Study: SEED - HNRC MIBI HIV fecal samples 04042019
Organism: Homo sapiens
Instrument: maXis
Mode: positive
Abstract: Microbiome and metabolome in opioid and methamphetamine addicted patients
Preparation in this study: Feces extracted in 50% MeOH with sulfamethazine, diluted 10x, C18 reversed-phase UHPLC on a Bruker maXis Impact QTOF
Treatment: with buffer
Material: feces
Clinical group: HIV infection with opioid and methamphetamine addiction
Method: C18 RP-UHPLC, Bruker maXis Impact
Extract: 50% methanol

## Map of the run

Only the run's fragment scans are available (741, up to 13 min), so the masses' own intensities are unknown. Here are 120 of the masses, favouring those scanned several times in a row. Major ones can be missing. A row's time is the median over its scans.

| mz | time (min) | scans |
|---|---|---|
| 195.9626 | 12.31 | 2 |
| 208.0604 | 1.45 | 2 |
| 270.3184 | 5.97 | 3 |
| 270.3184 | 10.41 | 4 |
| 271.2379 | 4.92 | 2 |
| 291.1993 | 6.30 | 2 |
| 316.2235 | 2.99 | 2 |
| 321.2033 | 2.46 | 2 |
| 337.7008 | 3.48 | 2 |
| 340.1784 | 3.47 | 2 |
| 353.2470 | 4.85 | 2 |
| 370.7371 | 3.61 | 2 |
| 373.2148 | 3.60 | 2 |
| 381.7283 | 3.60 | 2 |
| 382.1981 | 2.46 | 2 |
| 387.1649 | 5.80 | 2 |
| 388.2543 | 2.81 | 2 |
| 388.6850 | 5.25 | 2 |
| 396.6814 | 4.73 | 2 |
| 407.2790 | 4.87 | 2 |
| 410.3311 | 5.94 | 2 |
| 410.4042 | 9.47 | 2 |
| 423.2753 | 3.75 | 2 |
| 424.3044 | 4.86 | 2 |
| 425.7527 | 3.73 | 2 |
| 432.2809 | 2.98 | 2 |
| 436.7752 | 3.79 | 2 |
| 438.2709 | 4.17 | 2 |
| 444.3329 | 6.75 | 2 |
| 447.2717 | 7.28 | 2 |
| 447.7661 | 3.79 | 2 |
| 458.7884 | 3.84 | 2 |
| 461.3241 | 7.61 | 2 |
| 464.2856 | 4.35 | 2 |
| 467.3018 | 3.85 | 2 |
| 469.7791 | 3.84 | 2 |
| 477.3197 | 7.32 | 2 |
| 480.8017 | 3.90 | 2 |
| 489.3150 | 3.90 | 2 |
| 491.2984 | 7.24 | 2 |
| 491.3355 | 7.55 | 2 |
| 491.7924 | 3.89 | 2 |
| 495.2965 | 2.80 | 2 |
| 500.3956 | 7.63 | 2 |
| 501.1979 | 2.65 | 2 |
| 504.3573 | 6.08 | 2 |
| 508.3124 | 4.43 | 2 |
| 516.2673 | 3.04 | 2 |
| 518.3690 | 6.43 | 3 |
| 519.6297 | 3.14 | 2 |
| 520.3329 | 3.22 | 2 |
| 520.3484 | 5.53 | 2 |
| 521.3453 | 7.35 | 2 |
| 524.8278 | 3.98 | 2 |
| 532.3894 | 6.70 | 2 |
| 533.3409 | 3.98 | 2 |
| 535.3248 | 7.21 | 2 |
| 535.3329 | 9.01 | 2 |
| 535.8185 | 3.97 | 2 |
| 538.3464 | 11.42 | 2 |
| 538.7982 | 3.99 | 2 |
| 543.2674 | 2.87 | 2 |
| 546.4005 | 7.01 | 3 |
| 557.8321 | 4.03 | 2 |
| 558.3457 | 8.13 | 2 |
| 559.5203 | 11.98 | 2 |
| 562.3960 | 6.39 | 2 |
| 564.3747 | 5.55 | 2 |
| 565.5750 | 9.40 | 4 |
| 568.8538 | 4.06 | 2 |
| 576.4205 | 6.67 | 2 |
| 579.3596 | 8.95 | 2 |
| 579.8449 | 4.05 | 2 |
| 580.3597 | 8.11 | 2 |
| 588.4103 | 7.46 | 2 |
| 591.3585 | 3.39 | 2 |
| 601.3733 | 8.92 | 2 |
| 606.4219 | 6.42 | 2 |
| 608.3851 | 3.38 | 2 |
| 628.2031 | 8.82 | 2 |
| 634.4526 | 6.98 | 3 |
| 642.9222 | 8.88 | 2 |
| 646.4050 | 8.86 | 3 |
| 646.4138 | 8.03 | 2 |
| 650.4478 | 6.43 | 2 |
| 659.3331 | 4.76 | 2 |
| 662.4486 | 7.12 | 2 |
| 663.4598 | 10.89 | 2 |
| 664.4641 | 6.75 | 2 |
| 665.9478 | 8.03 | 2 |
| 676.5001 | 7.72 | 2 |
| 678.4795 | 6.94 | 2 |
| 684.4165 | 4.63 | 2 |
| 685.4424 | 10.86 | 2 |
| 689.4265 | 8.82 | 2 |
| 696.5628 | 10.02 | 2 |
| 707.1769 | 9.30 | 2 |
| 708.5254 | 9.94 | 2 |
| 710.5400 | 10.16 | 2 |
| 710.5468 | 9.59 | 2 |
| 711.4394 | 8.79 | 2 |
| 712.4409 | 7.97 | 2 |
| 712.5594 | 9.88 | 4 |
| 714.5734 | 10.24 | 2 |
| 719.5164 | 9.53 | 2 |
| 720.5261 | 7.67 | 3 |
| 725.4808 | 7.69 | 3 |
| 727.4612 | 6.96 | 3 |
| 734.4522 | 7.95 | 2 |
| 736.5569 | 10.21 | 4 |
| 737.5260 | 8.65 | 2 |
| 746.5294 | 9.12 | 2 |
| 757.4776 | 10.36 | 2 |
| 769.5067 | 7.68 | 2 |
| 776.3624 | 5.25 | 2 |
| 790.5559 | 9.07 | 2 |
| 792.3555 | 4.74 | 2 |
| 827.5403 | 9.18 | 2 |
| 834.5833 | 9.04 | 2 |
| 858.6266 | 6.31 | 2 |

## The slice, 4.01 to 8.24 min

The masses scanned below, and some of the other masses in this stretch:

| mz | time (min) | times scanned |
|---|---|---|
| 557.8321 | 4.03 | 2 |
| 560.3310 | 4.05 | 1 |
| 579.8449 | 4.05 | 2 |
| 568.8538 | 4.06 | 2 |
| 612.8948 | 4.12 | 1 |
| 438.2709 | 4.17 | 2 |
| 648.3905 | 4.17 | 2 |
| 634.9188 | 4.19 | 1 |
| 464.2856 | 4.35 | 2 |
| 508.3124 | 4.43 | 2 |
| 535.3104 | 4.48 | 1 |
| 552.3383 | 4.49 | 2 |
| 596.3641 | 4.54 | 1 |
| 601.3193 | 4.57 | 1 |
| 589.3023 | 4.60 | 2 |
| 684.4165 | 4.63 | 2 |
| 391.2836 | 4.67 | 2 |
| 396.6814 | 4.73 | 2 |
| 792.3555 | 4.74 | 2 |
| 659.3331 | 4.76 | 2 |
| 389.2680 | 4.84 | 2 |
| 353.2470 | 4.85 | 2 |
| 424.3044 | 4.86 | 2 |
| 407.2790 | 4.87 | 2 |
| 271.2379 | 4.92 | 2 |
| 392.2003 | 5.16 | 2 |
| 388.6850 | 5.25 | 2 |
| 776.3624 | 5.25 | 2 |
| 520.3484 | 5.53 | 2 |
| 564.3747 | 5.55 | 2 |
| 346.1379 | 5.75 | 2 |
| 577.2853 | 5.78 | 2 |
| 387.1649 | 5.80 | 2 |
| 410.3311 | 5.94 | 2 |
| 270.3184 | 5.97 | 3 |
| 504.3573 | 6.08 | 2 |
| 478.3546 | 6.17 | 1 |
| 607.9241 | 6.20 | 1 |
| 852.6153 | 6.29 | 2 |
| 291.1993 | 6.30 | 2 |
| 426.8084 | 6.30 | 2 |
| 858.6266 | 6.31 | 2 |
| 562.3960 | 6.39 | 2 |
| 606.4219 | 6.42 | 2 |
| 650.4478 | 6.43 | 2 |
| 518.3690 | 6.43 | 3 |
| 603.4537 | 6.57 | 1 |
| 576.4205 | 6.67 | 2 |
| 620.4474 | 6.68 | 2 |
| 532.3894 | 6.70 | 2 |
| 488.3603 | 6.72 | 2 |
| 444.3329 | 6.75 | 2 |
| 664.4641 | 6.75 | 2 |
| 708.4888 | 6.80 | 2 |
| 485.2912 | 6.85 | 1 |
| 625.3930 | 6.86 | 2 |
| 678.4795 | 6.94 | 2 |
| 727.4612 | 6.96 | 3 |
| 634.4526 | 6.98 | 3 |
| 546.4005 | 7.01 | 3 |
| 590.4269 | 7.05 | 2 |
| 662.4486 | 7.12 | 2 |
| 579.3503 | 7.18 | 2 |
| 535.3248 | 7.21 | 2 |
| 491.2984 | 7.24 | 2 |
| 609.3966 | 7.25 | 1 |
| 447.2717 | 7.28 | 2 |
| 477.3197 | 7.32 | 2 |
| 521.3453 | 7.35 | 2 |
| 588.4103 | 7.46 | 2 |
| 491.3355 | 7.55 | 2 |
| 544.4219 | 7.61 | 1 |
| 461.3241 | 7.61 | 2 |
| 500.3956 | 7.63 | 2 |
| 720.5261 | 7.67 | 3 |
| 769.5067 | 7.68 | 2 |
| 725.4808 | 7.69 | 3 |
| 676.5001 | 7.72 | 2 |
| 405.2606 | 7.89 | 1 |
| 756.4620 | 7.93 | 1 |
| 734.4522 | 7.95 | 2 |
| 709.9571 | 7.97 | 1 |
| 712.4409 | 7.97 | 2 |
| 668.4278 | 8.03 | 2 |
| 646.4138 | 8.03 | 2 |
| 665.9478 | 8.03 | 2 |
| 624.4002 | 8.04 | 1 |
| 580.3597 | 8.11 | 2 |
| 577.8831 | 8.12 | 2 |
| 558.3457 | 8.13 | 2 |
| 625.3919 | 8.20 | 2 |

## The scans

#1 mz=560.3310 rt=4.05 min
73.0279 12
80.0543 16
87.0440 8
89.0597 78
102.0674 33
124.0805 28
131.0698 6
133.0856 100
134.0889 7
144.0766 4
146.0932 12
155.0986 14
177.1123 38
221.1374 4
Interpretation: Low-mass fragments fit 89.0597 C4H9O2+, 87.0440 C4H7O2+, 73.0279 C3H5O2+. Commonly read as 89.0597 (polyethylene glycol unit), though other structures fit. Formula: undetermined. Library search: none.

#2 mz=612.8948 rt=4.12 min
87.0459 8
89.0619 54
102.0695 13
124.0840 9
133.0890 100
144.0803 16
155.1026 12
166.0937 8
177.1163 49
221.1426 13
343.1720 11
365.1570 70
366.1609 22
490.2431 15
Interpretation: Low-mass fragments fit 144.0803 C10H10N+. Formula: undetermined. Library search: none.

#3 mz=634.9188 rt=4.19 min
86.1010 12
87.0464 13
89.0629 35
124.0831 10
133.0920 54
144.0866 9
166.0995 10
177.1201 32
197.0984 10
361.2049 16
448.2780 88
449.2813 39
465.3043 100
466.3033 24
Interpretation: Formula: undetermined. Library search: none.

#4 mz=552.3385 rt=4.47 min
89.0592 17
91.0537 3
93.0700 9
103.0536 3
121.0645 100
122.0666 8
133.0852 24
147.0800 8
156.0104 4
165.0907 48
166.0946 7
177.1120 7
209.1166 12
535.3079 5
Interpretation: [M+NH4]+ of C26H46O11, probably OCCOCCOCCOCCOCCOCCOCCOCCOCCOCCOc1ccccc1. Class: Phenol ethers.
Ranked candidates for C26H46O11 [M+NH4]+:
OCCOCCOCCOCCOCCOCCOCCOCCOCCOCCOc1ccccc1, p=0.73
something else, p=0.27
Peak formulas, by exact mass:
m/z 89.0592 C4H9O2+ (piece *CCOCCO)
m/z 93.0700 C7H9+
m/z 121.0645 C8H9O+ (piece *CCOc1ccccc1)
m/z 147.0800 C10H11O+
m/z 165.0907 C10H13O2+ (piece *CCOCCOc1ccccc1)
m/z 177.1120 C8H17O4+ (piece *CCOCCOCCOCCO)
m/z 209.1166 C12H17O3+ (piece *CCOCCOCCOc1ccccc1)
m/z 535.3079 C26H47O11+ (NH3 lost)

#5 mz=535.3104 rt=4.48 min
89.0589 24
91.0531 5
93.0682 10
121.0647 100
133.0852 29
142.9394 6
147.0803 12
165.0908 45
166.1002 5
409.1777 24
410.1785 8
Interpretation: Comes out with scan 4, and the two masses fit one molecule, C26H46O11, as [M+NH4]+ there and [M+H]+ here. Tentatively OCCOCCOCCOCCOCCOCCOCCOCCOCCOCCOc1ccccc1 (C26H46O11, [M+H]+). Class: Phenol ethers.
Ranked candidates for C26H46O11 [M+H]+:
OCCOCCOCCOCCOCCOCCOCCOCCOCCOCCOc1ccccc1, p=0.70
something else, p=0.30
Peak formulas, by exact mass:
m/z 89.0589 C4H9O2+
m/z 91.0531 C7H7+
m/z 121.0647 C8H9O+
m/z 147.0803 C10H11O+
m/z 165.0908 C10H13O2+

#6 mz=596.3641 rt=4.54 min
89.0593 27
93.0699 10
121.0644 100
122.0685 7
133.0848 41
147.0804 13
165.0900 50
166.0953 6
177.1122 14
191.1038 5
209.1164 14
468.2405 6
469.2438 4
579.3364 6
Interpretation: [M+NH4]+ of C28H50O12, probably OCCOCCOCCOCCOCCOCCOCCOCCOCCOCCOCCOc1ccccc1. Class: Phenol ethers.
Ranked candidates for C28H50O12 [M+NH4]+:
OCCOCCOCCOCCOCCOCCOCCOCCOCCOCCOCCOc1ccccc1, p=0.75
something else, p=0.25
Peak formulas, by exact mass:
m/z 89.0593 C4H9O2+ (piece *CCOCCO)
m/z 93.0699 C7H9+
m/z 121.0644 C8H9O+ (piece *CCOc1ccccc1)
m/z 147.0804 C10H11O+
m/z 165.0900 C10H13O2+ (piece *CCOCCOc1ccccc1)
m/z 177.1122 C8H17O4+ (piece *CCOCCOCCOCCO)
m/z 209.1164 C12H17O3+ (piece *CCOCCOCCOc1ccccc1)
m/z 579.3364 C28H51O12+ (NH3 lost)

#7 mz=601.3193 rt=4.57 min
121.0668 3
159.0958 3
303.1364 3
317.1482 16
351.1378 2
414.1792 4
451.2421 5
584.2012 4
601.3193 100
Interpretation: Appears at about the same time as scan 6, and together they fit one molecule, C28H50O12, as [M+NH4]+ there and [M+Na]+ here. The ion is then C28H50NaO12+.

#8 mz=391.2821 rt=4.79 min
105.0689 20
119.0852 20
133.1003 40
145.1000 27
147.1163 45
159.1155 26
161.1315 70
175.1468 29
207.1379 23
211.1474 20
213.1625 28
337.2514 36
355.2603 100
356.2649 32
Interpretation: Likely formula C24H38O4 ([M+H]+, ion C24H39O4+). Class: Steroids and steroid derivatives.
Ranked candidates:
CC(CCC(=O)O)C1CCC2C3CC(=O)C4CC(O)CCC4(C)C3CCC12C as [M+H]+, p=0.16
3beta,7beta-Dihydroxychol-5-en-24-oic Acid, CC(CCC(=O)O)C1CCC2C3C(O)C=C4CC(O)CCC4(C)C3CCC12C as [M+H]+, p=0.06
Muricholic acid, CC(CCC(=O)O)C1CCC2C3C(O)C(O)C4CC(O)CCC4(C)C3CCC12C as [M+H-H2O]+, p=0.04
12alpha-hydroxy-3-oxo-5beta-cholan-24-oate, CC(CCC(=O)O)C1CCC2C3CCC4CC(=O)CCC4(C)C3CC(O)C12C as [M+H]+, p=0.04
something else, p=0.70
Peak formulas, by exact mass:
m/z 105.0689 C8H9+
m/z 119.0852 C9H11+
m/z 145.1000 C11H13+
m/z 147.1163 C11H15+
m/z 161.1315 C12H17+
m/z 207.1379 C13H19O2+ (C11H20O2 lost)
m/z 211.1474 C16H19+
m/z 213.1625 C16H21+ (C8H18O4 lost)
m/z 337.2514 C24H33O+ (3 H2O lost)

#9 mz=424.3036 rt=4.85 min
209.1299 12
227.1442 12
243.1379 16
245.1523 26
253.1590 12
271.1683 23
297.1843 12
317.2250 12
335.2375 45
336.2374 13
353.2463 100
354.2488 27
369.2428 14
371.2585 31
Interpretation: Tentatively 7-Ketodeoxycholic acid, CC(CCC(=O)O)C1CCC2C3C(=O)CC4CC(O)CCC4(C)C3CC(O)C12C (C24H38O5, [M+NH4]+).

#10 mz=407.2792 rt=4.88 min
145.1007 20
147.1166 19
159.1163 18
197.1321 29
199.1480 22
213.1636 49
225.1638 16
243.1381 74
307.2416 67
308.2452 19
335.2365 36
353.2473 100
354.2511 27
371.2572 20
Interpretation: Elutes with scan 9, and together they fit one molecule, C24H38O5, as [M+NH4]+ there and [M+H]+ here. Without that clue: [M+H]+, C24H38O5, CC(CCC(=O)O)C1CCC2C3C(O)CC4CC(O)CCC4(C)C3CC(=O)C12C, 3-alpha-7-beta-12-keto [level 2]. (Steroids and steroid derivatives).
Peak formulas, by exact mass:
m/z 145.1007 C11H13+
m/z 147.1166 C11H15+
m/z 159.1163 C12H15+
m/z 197.1321 C15H17+
m/z 199.1480 C15H19+
m/z 213.1636 C16H21+ (C8H18O5 lost)
m/z 307.2416 C23H31+
m/z 335.2365 C24H31O+
m/z 353.2473 C24H33O2+ (3 H2O lost)
m/z 371.2572 C24H35O3+ (2 H2O lost)

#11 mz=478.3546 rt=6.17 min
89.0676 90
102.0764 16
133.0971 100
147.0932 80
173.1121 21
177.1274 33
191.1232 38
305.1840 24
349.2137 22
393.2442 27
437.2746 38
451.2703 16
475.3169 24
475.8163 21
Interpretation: Formula: undetermined. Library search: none.

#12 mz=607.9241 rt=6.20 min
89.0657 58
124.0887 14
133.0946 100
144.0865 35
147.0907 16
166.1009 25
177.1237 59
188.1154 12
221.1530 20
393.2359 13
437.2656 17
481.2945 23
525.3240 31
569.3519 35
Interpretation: Low-mass fragments fit 147.0907 C9H11N2+. Formula: undetermined. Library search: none.

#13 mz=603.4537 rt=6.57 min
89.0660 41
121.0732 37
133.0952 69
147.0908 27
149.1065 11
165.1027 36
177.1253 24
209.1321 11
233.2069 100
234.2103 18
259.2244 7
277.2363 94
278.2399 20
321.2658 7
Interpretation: Low-mass fragments fit 149.1065 C9H13N2+, 147.0908 C9H11N2+. Formula: undetermined. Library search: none.

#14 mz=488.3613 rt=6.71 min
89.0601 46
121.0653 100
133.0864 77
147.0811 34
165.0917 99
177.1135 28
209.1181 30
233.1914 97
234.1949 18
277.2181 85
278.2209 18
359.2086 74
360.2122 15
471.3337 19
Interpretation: Losses from the precursor: NH3 to 471.3337. Low-mass fragments fit 121.0653 C8H9O+, 89.0601 C4H9O2+. Commonly read as 89.0601 (polyethylene glycol unit), though other structures fit. Formula: undetermined. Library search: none.

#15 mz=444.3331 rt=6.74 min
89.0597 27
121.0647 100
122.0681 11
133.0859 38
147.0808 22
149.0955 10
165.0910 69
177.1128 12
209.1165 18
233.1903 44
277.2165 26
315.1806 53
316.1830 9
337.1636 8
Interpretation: Tentatively CC(C)(C)CC(C)(C)c1ccc(OCCOCCOCCOCCOCCO)cc1 (C24H42O6, [M+NH4]+). Class: Benzene and substituted derivatives.
Ranked candidates for C24H42O6 [M+NH4]+:
CC(C)(C)CC(C)(C)c1ccc(OCCOCCOCCOCCOCCO)cc1, p=0.68
CCCCCC(C)(C)c1ccc(OCCOCCOCCOCCOCCO)cc1, p=0.04
something else, p=0.28
Peak formulas, by exact mass:
m/z 121.0647 C8H9O+
m/z 147.0808 C10H11O+
m/z 149.0955 C10H13O+
m/z 165.0910 C10H13O2+
m/z 209.1165 C12H17O3+
m/z 233.1903 C16H25O+
m/z 315.1806 C16H27O6+ (C8H19N lost)

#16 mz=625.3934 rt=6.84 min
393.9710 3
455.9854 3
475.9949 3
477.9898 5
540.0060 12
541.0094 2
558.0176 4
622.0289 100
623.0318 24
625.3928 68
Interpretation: Composition C32H58NaO10+; not identified further. This ion alone may not settle the call. Much of the strong signal is not assigned to this ion.

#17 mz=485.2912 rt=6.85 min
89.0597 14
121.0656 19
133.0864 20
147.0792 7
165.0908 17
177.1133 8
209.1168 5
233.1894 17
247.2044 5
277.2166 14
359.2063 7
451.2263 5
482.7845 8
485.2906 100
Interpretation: Low-mass fragments fit 89.0597 C4H9O2+. Commonly read as 89.0597 (polyethylene glycol unit), though other structures fit. Formula: undetermined. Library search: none.

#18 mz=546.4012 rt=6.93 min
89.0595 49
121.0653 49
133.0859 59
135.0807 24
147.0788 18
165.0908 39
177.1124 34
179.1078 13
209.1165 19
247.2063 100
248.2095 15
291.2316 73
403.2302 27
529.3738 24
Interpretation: Tentatively CCCCCCCCCc1ccc(OCCOCCOCCOCCOCCOCCOCCO)cc1 or a related isomer (C29H52O8, [M+NH4]+). Class: Benzene and substituted derivatives.
Ranked candidates for C29H52O8 [M+NH4]+:
CCCCCCCCCc1ccc(OCCOCCOCCOCCOCCOCCOCCO)cc1, p=0.22
CCCCCCC(C)(C)c1ccc(OCCOCCOCCOCCOCCOCCOCCO)cc1, p=0.18
something else, p=0.60
Peak formulas, by exact mass:
m/z 121.0653 C8H9O+
m/z 135.0807 C9H11O+
m/z 165.0908 C10H13O2+
m/z 209.1165 C12H17O3+
m/z 247.2063 C17H27O+
m/z 291.2316 C19H31O2+
m/z 403.2302 C20H35O8+ (C9H21N lost)
m/z 529.3738 C29H53O8+ (NH3 lost)

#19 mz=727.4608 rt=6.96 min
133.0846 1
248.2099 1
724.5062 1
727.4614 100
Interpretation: Ion formula probably C37H68NaO12+. This ion alone may not settle the call.

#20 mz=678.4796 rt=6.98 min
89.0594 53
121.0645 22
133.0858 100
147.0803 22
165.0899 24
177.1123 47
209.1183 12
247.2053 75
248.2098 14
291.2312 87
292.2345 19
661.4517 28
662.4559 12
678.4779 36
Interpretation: Tentatively CCCCCCCCCc1ccc(OCCOCCOCCOCCOCCOCCOCCOCCOCCOCCO)cc1 or a related isomer (C35H64O11, [M+NH4]+).
Ranked candidates for C35H64O11 [M+NH4]+:
CCCCCCCCCc1ccc(OCCOCCOCCOCCOCCOCCOCCOCCOCCOCCO)cc1, p=0.27
CCCCCCC(C)(C)c1ccc(OCCOCCOCCOCCOCCOCCOCCOCCOCCOCCO)cc1, p=0.16
CC(C)CC(C)CC(C)c1ccc(OCCOCCOCCOCCOCCOCCOCCOCCOCCOCCO)cc1, p=0.04
something else, p=0.53
Peak formulas, by exact mass:
m/z 89.0594 C4H9O2+
m/z 121.0645 C8H9O+
m/z 147.0803 C10H11O+
m/z 165.0899 C10H13O2+
m/z 177.1123 C8H17O4+
m/z 247.2053 C17H27O+
m/z 291.2312 C19H31O2+
m/z 661.4517 C35H65O11+ (NH3 lost)
m/z 678.4779 C35H68NO11+ precursor

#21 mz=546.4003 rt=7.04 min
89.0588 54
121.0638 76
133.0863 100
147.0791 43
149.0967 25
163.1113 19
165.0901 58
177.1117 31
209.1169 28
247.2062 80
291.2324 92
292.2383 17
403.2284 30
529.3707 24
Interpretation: Tentatively CCCCCCCCCc1ccc(OCCOCCOCCOCCOCCOCCOCCO)cc1 or a related isomer (C29H52O8, [M+NH4]+). Class: Benzene and substituted derivatives.
Ranked candidates for C29H52O8 [M+NH4]+:
CCCCCCCCCc1ccc(OCCOCCOCCOCCOCCOCCOCCO)cc1, p=0.22
CCCCCCC(C)(C)c1ccc(OCCOCCOCCOCCOCCOCCOCCO)cc1, p=0.18
something else, p=0.60
Peak formulas, by exact mass:
m/z 121.0638 C8H9O+
m/z 149.0967 C10H13O+
m/z 163.1113 C11H15O+
m/z 165.0901 C10H13O2+
m/z 209.1169 C12H17O3+
m/z 247.2062 C17H27O+
m/z 291.2324 C19H31O2+
m/z 529.3707 C29H53O8+ (NH3 lost)

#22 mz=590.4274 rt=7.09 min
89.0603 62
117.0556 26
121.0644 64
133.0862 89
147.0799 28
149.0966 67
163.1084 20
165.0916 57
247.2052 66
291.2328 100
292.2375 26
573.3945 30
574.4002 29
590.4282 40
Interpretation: Tentatively CCCCCCCCCc1ccc(OCCOCCOCCOCCOCCOCCOCCOCCO)cc1 or a related isomer (C31H56O9, [M+NH4]+). Class: Phenol ethers.
Ranked candidates for C31H56O9 [M+NH4]+:
CCCCCCCCCc1ccc(OCCOCCOCCOCCOCCOCCOCCOCCO)cc1, p=0.30
CCCCCCC(C)(C)c1ccc(OCCOCCOCCOCCOCCOCCOCCOCCO)cc1, p=0.20
something else, p=0.50
Peak formulas, by exact mass:
m/z 121.0644 C8H9O+
m/z 147.0799 C10H11O+
m/z 149.0966 C10H13O+
m/z 165.0916 C10H13O2+
m/z 247.2052 C17H27O+
m/z 291.2328 C19H31O2+
m/z 590.4282 C31H60NO9+ precursor

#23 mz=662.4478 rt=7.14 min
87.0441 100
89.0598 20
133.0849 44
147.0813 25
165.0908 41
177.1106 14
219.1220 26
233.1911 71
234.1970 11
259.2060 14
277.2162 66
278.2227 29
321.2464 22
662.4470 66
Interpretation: Tentatively CCCCCCCCc1ccc(OCCOCCOCCOCCOCCOCCOCCOCCOCCOC(C)=O)cc1 or a related isomer (C34H60O11, [M+NH4]+).
Ranked candidates for C34H60O11 [M+NH4]+:
CCCCCCCCc1ccc(OCCOCCOCCOCCOCCOCCOCCOCCOCCOC(C)=O)cc1, p=0.22
CC(=O)OCCOCCOCCOCCOCCOCCOCCOCCOCCOc1ccc(C(C)(C)CC(C)(C)C)cc1 (in silico), p=0.06
something else, p=0.72
Peak formulas, by exact mass:
m/z 87.0441 C4H7O2+
m/z 89.0598 C4H9O2+
m/z 165.0908 C10H13O2+
m/z 219.1220 C10H19O5+
m/z 259.2060 C18H27O+
m/z 277.2162 C18H29O2+
m/z 278.2227 C18H30O2+•
m/z 662.4470 C34H64NO11+ precursor

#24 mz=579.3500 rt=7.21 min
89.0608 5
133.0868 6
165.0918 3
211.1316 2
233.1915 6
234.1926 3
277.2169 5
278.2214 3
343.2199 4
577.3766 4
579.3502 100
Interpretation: Composition C30H52NaO9+; not identified further. This ion alone may not settle the call.

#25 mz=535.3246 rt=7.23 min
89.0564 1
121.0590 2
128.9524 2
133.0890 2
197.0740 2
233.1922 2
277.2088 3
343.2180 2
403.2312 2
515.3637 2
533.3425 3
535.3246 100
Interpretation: Composition C28H48NaO8+; not identified further. This scan alone may not settle the call.

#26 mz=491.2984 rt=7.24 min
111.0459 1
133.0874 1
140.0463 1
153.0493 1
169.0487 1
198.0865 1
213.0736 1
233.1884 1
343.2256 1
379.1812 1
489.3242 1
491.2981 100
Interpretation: Ion formula probably C26H44NaO7+. This scan alone may not settle the call.
Peak formulas, by exact mass:
m/z 140.0463 C7H8O3+•
m/z 169.0487 C8H9O4+
m/z 213.0736 C8H14NaO5+
m/z 343.2256 C20H32NaO3+ (C6H12O4 lost)
m/z 491.2981 C26H44NaO7+ precursor

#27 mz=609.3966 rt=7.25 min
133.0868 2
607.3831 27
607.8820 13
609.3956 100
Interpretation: Ion formula probably C32H58NaO9+. This ion alone may not settle the call.

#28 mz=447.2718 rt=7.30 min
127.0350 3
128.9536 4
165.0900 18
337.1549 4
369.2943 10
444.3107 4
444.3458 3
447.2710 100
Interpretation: Composition C24H40NaO6+; not identified further. This scan alone may not settle the call.

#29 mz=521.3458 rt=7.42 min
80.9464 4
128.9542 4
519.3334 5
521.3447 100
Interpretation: Composition C28H50NaO7+; not identified further. This ion alone may not settle the call.

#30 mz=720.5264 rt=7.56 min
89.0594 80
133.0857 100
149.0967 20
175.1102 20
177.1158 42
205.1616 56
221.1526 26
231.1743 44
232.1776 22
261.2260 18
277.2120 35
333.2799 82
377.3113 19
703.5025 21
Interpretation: Likely formula C38H70O11 ([M+NH4]+, ion C38H74NO11+). Class: Benzene and substituted derivatives. This scan alone may not settle the call.
Peak formulas, by exact mass:
m/z 149.0967 C10H13O+
m/z 221.1526 C14H21O2+
m/z 231.1743 C16H23O+
m/z 333.2799 C22H37O2+

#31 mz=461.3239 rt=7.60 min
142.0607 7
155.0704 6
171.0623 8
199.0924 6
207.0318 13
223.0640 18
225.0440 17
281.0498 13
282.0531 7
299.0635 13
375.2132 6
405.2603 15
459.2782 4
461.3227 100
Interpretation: Losses from the precursor: C4H8 to 405.2603. Low-mass fragments fit 155.0704 C8H11O3+, 142.0607 C5H8N3O2+. Formula: undetermined. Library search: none.

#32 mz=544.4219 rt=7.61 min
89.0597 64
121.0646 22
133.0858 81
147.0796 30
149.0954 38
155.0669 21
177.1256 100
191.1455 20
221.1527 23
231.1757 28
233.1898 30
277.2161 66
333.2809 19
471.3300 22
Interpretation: Likely formula C30H54O7 ([M+NH4]+, ion C30H58NO7+).
Ranked candidates for C30H54O7 [M+NH4]+:
CC(C)(C)c1cc(C(C)(C)C)c(OCCOCCOCCOCCOCCOCCO)c(C(C)(C)C)c1 (in silico), p=0.07
CC(C)(C)CC(C)(C)c1ccc(OCCOCCOCCOCCOCCOCCO)c(C(C)(C)C)c1 (in silico), p=0.04
something else, p=0.89
Peak formulas, by exact mass:
m/z 121.0646 C8H9O+
m/z 147.0796 C10H11O+
m/z 149.0954 C10H13O+
m/z 221.1527 C14H21O2+
m/z 233.1898 C16H25O+
m/z 277.2161 C18H29O2+
m/z 471.3300 C26H47O7+ (C4H11N lost)

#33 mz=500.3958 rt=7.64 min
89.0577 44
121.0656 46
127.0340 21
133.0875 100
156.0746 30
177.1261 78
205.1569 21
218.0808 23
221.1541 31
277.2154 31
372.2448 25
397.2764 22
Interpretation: Ion formula probably C28H54NO6+.

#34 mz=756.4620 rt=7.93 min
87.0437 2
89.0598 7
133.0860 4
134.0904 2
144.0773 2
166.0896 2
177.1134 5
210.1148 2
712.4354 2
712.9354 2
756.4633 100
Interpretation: Low-mass fragments fit 89.0598 C4H9O2+, 87.0437 C4H7O2+. Commonly read as 89.0598 (polyethylene glycol unit), though other structures fit. Formula: undetermined. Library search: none.

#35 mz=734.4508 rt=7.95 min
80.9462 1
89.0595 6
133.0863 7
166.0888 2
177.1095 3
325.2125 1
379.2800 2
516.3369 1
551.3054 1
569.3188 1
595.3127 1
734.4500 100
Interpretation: Low-mass fragments fit 89.0595 C4H9O2+. Commonly read as 89.0595 (polyethylene glycol unit), though other structures fit. Formula: undetermined. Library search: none.

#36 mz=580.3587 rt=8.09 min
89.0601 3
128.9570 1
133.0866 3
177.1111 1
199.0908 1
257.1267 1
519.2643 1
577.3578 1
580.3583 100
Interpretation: Low-mass fragments fit 89.0601 C4H9O2+. Commonly read as 89.0601 (polyethylene glycol unit), though other structures fit. Formula: undetermined. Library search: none.

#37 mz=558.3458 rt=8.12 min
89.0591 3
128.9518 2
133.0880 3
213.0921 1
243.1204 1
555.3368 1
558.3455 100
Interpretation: Ion formula probably C29H52NO7S+.
Peak formulas, by exact mass:
m/z 243.1204 C16H19S+
m/z 558.3455 C29H52NO7S+ precursor

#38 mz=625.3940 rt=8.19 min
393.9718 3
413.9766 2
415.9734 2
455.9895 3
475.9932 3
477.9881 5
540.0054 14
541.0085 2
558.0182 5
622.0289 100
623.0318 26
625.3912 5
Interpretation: Ion formula probably C34H57O10+. The call may need more than this one scan. Much of the strong signal is not assigned to this ion.

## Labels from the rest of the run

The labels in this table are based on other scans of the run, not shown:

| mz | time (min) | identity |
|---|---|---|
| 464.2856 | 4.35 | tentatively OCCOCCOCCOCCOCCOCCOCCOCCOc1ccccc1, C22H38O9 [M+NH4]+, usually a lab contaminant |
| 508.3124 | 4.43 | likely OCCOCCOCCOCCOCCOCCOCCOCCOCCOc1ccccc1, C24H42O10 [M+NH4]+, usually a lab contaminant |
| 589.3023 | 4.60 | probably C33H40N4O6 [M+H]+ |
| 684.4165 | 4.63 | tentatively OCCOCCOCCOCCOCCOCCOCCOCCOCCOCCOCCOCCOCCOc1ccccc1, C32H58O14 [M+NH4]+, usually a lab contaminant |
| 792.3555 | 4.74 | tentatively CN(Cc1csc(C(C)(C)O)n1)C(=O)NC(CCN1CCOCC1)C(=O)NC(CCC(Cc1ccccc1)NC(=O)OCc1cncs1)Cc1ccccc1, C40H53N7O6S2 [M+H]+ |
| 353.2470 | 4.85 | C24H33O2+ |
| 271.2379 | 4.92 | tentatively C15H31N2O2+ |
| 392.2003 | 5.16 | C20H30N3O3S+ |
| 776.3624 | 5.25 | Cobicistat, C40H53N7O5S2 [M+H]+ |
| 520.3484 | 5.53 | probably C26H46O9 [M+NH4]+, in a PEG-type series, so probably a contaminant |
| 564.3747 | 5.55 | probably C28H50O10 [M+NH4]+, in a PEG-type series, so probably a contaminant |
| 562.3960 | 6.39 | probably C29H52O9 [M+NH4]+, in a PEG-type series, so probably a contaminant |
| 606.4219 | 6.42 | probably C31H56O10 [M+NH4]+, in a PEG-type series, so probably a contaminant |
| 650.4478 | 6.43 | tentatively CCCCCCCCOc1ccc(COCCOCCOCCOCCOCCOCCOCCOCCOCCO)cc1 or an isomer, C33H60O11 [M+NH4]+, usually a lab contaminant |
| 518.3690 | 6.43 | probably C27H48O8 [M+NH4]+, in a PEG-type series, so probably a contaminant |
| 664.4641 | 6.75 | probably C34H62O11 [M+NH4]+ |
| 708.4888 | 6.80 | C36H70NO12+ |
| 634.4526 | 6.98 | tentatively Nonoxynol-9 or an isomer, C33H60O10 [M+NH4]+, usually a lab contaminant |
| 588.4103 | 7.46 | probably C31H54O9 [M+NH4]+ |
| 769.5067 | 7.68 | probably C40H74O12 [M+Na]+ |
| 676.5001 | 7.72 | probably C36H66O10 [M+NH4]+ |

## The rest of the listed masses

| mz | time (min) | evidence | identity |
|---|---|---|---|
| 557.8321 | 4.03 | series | likely an ethoxylated polymer, in a series with steps of C2H4O |
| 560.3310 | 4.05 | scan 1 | unknown |
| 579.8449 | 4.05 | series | likely an ethoxylated polymer, in a series with steps of C2H4O |
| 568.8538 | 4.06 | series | likely an ethoxylated polymer, in a series with steps of C2H4O |
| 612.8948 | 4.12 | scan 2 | unknown |
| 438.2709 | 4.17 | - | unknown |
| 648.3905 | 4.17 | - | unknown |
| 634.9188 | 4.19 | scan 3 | unknown |
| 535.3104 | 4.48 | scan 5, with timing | probably [M+H]+ of the molecule that gives 552.3383 (likely OCCOCCOCCOCCOCCOCCOCCOCCOCCOCCOc1ccccc1), usually a lab contaminant |
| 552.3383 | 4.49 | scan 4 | likely OCCOCCOCCOCCOCCOCCOCCOCCOCCOCCOc1ccccc1, C26H46O11 [M+NH4]+, usually a lab contaminant |
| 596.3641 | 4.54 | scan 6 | likely OCCOCCOCCOCCOCCOCCOCCOCCOCCOCCOCCOc1ccccc1, C28H50O12 [M+NH4]+, usually a lab contaminant |
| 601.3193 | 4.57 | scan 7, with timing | probably [M+Na]+ of the molecule that gives 596.3641 (likely OCCOCCOCCOCCOCCOCCOCCOCCOCCOCCOCCOc1ccccc1), usually a lab contaminant |
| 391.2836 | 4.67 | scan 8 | probably C24H38O4 [M+H]+ |
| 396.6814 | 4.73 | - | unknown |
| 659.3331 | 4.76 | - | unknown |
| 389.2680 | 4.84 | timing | probably [M+H-H2O]+ of the molecule that gives 407.2790 (putatively 3-alpha-7-beta-12-keto) |
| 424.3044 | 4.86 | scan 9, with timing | tentatively 7-Ketodeoxycholic acid, C24H38O5 [M+NH4]+, though it may just be [M+NH4]+ of the molecule that gives 407.2790 (putatively 3-alpha-7-beta-12-keto) |
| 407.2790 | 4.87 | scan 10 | putatively 3-alpha-7-beta-12-keto, C24H38O5 [M+H]+ |
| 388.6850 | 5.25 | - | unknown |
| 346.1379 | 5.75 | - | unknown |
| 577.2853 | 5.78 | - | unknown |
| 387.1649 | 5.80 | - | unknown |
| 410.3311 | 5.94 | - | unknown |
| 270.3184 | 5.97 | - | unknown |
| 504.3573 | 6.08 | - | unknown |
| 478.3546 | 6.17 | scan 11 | unknown |
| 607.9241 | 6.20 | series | likely an ethoxylated polymer, in a series with steps of C2H4O |
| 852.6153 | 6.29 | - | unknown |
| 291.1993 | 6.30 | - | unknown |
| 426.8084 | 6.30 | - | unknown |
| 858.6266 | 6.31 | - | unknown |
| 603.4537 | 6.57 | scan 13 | unknown |
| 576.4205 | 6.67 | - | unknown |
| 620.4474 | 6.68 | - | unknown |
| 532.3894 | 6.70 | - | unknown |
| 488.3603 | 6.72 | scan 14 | unknown |
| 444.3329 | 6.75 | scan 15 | tentatively CC(C)(C)CC(C)(C)c1ccc(OCCOCCOCCOCCOCCO)cc1, C24H42O6 [M+NH4]+, usually a lab contaminant |
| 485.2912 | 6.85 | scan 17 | unknown |
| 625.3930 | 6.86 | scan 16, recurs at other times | probably C32H58NaO10+ (the spectrum may be mixed) (perhaps background, or a peak's tail) |
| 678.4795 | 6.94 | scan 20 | tentatively CCCCCCCCCc1ccc(OCCOCCOCCOCCOCCOCCOCCOCCOCCOCCO)cc1 or an isomer, C35H64O11 [M+NH4]+, usually a lab contaminant |
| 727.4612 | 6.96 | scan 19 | tentatively C37H68NaO12+ |
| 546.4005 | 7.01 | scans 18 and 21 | tentatively CCCCCCCCCc1ccc(OCCOCCOCCOCCOCCOCCOCCO)cc1 or an isomer, C29H52O8 [M+NH4]+, usually a lab contaminant |
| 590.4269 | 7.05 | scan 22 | tentatively CCCCCCCCCc1ccc(OCCOCCOCCOCCOCCOCCOCCOCCO)cc1 or an isomer, C31H56O9 [M+NH4]+, usually a lab contaminant |
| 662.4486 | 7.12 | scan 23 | tentatively CCCCCCCCc1ccc(OCCOCCOCCOCCOCCOCCOCCOCCOCCOC(C)=O)cc1 or an isomer, C34H60O11 [M+NH4]+, usually a lab contaminant |
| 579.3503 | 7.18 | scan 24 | probably C30H52NaO9+, in a PEG-type series, so probably a contaminant |
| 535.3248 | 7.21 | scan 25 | probably C28H48NaO8+, in a PEG-type series, so probably a contaminant |
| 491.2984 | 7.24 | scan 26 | tentatively C26H44NaO7+, in a PEG-type series, so probably a contaminant |
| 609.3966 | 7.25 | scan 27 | tentatively C32H58NaO9+, in a PEG-type series, so probably a contaminant |
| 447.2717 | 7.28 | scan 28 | probably C24H40NaO6+, in a PEG-type series, so probably a contaminant |
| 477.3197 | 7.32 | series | likely an ethoxylated polymer, in a series with steps of C2H4O |
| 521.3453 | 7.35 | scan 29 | probably C28H50NaO7+, in a PEG-type series, so probably a contaminant |
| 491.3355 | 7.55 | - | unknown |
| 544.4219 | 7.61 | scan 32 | probably C30H54O7 [M+NH4]+ |
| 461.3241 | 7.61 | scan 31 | unknown |
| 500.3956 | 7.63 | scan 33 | tentatively C28H54NO6+ |
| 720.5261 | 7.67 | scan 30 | probably C38H70O11 [M+NH4]+ |
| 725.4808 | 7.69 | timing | probably [M+Na]+ of the molecule that gives 720.5261 (C38H70O11) |
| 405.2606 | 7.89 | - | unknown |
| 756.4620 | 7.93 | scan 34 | unknown |
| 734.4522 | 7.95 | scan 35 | unknown |
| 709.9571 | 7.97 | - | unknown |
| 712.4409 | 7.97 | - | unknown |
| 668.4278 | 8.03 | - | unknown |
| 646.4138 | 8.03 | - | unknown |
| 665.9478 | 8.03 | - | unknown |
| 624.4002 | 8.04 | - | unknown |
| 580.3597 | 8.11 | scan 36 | unknown |
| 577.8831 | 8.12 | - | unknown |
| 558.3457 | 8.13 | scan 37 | tentatively C29H52NO7S+ |
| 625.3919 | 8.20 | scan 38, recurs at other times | tentatively C34H57O10+ (the spectrum may be mixed) (perhaps background, or a peak's tail) |

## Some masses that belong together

- At 4.49 min, 2 masses probably come from one molecule, likely OCCOCCOCCOCCOCCOCCOCCOCCOCCOCCOc1ccccc1 (C26H46O11), usually a lab contaminant: 552.3383 [M+NH4]+ and 535.3104 [M+H]+.
- At 4.54 min, 2 masses probably come from one molecule, likely OCCOCCOCCOCCOCCOCCOCCOCCOCCOCCOCCOc1ccccc1 (C28H50O12), usually a lab contaminant: 596.3641 [M+NH4]+ and 601.3193 [M+Na]+.
- At 4.87 min, 2 masses probably come from one molecule, putatively 3-alpha-7-beta-12-keto (C24H38O5): 407.2790 [M+H]+ and 389.2680 [M+H-H2O]+.
- At 7.67 min, 2 masses probably come from one molecule, C38H70O11: 720.5261 [M+NH4]+ and 725.4808 [M+Na]+.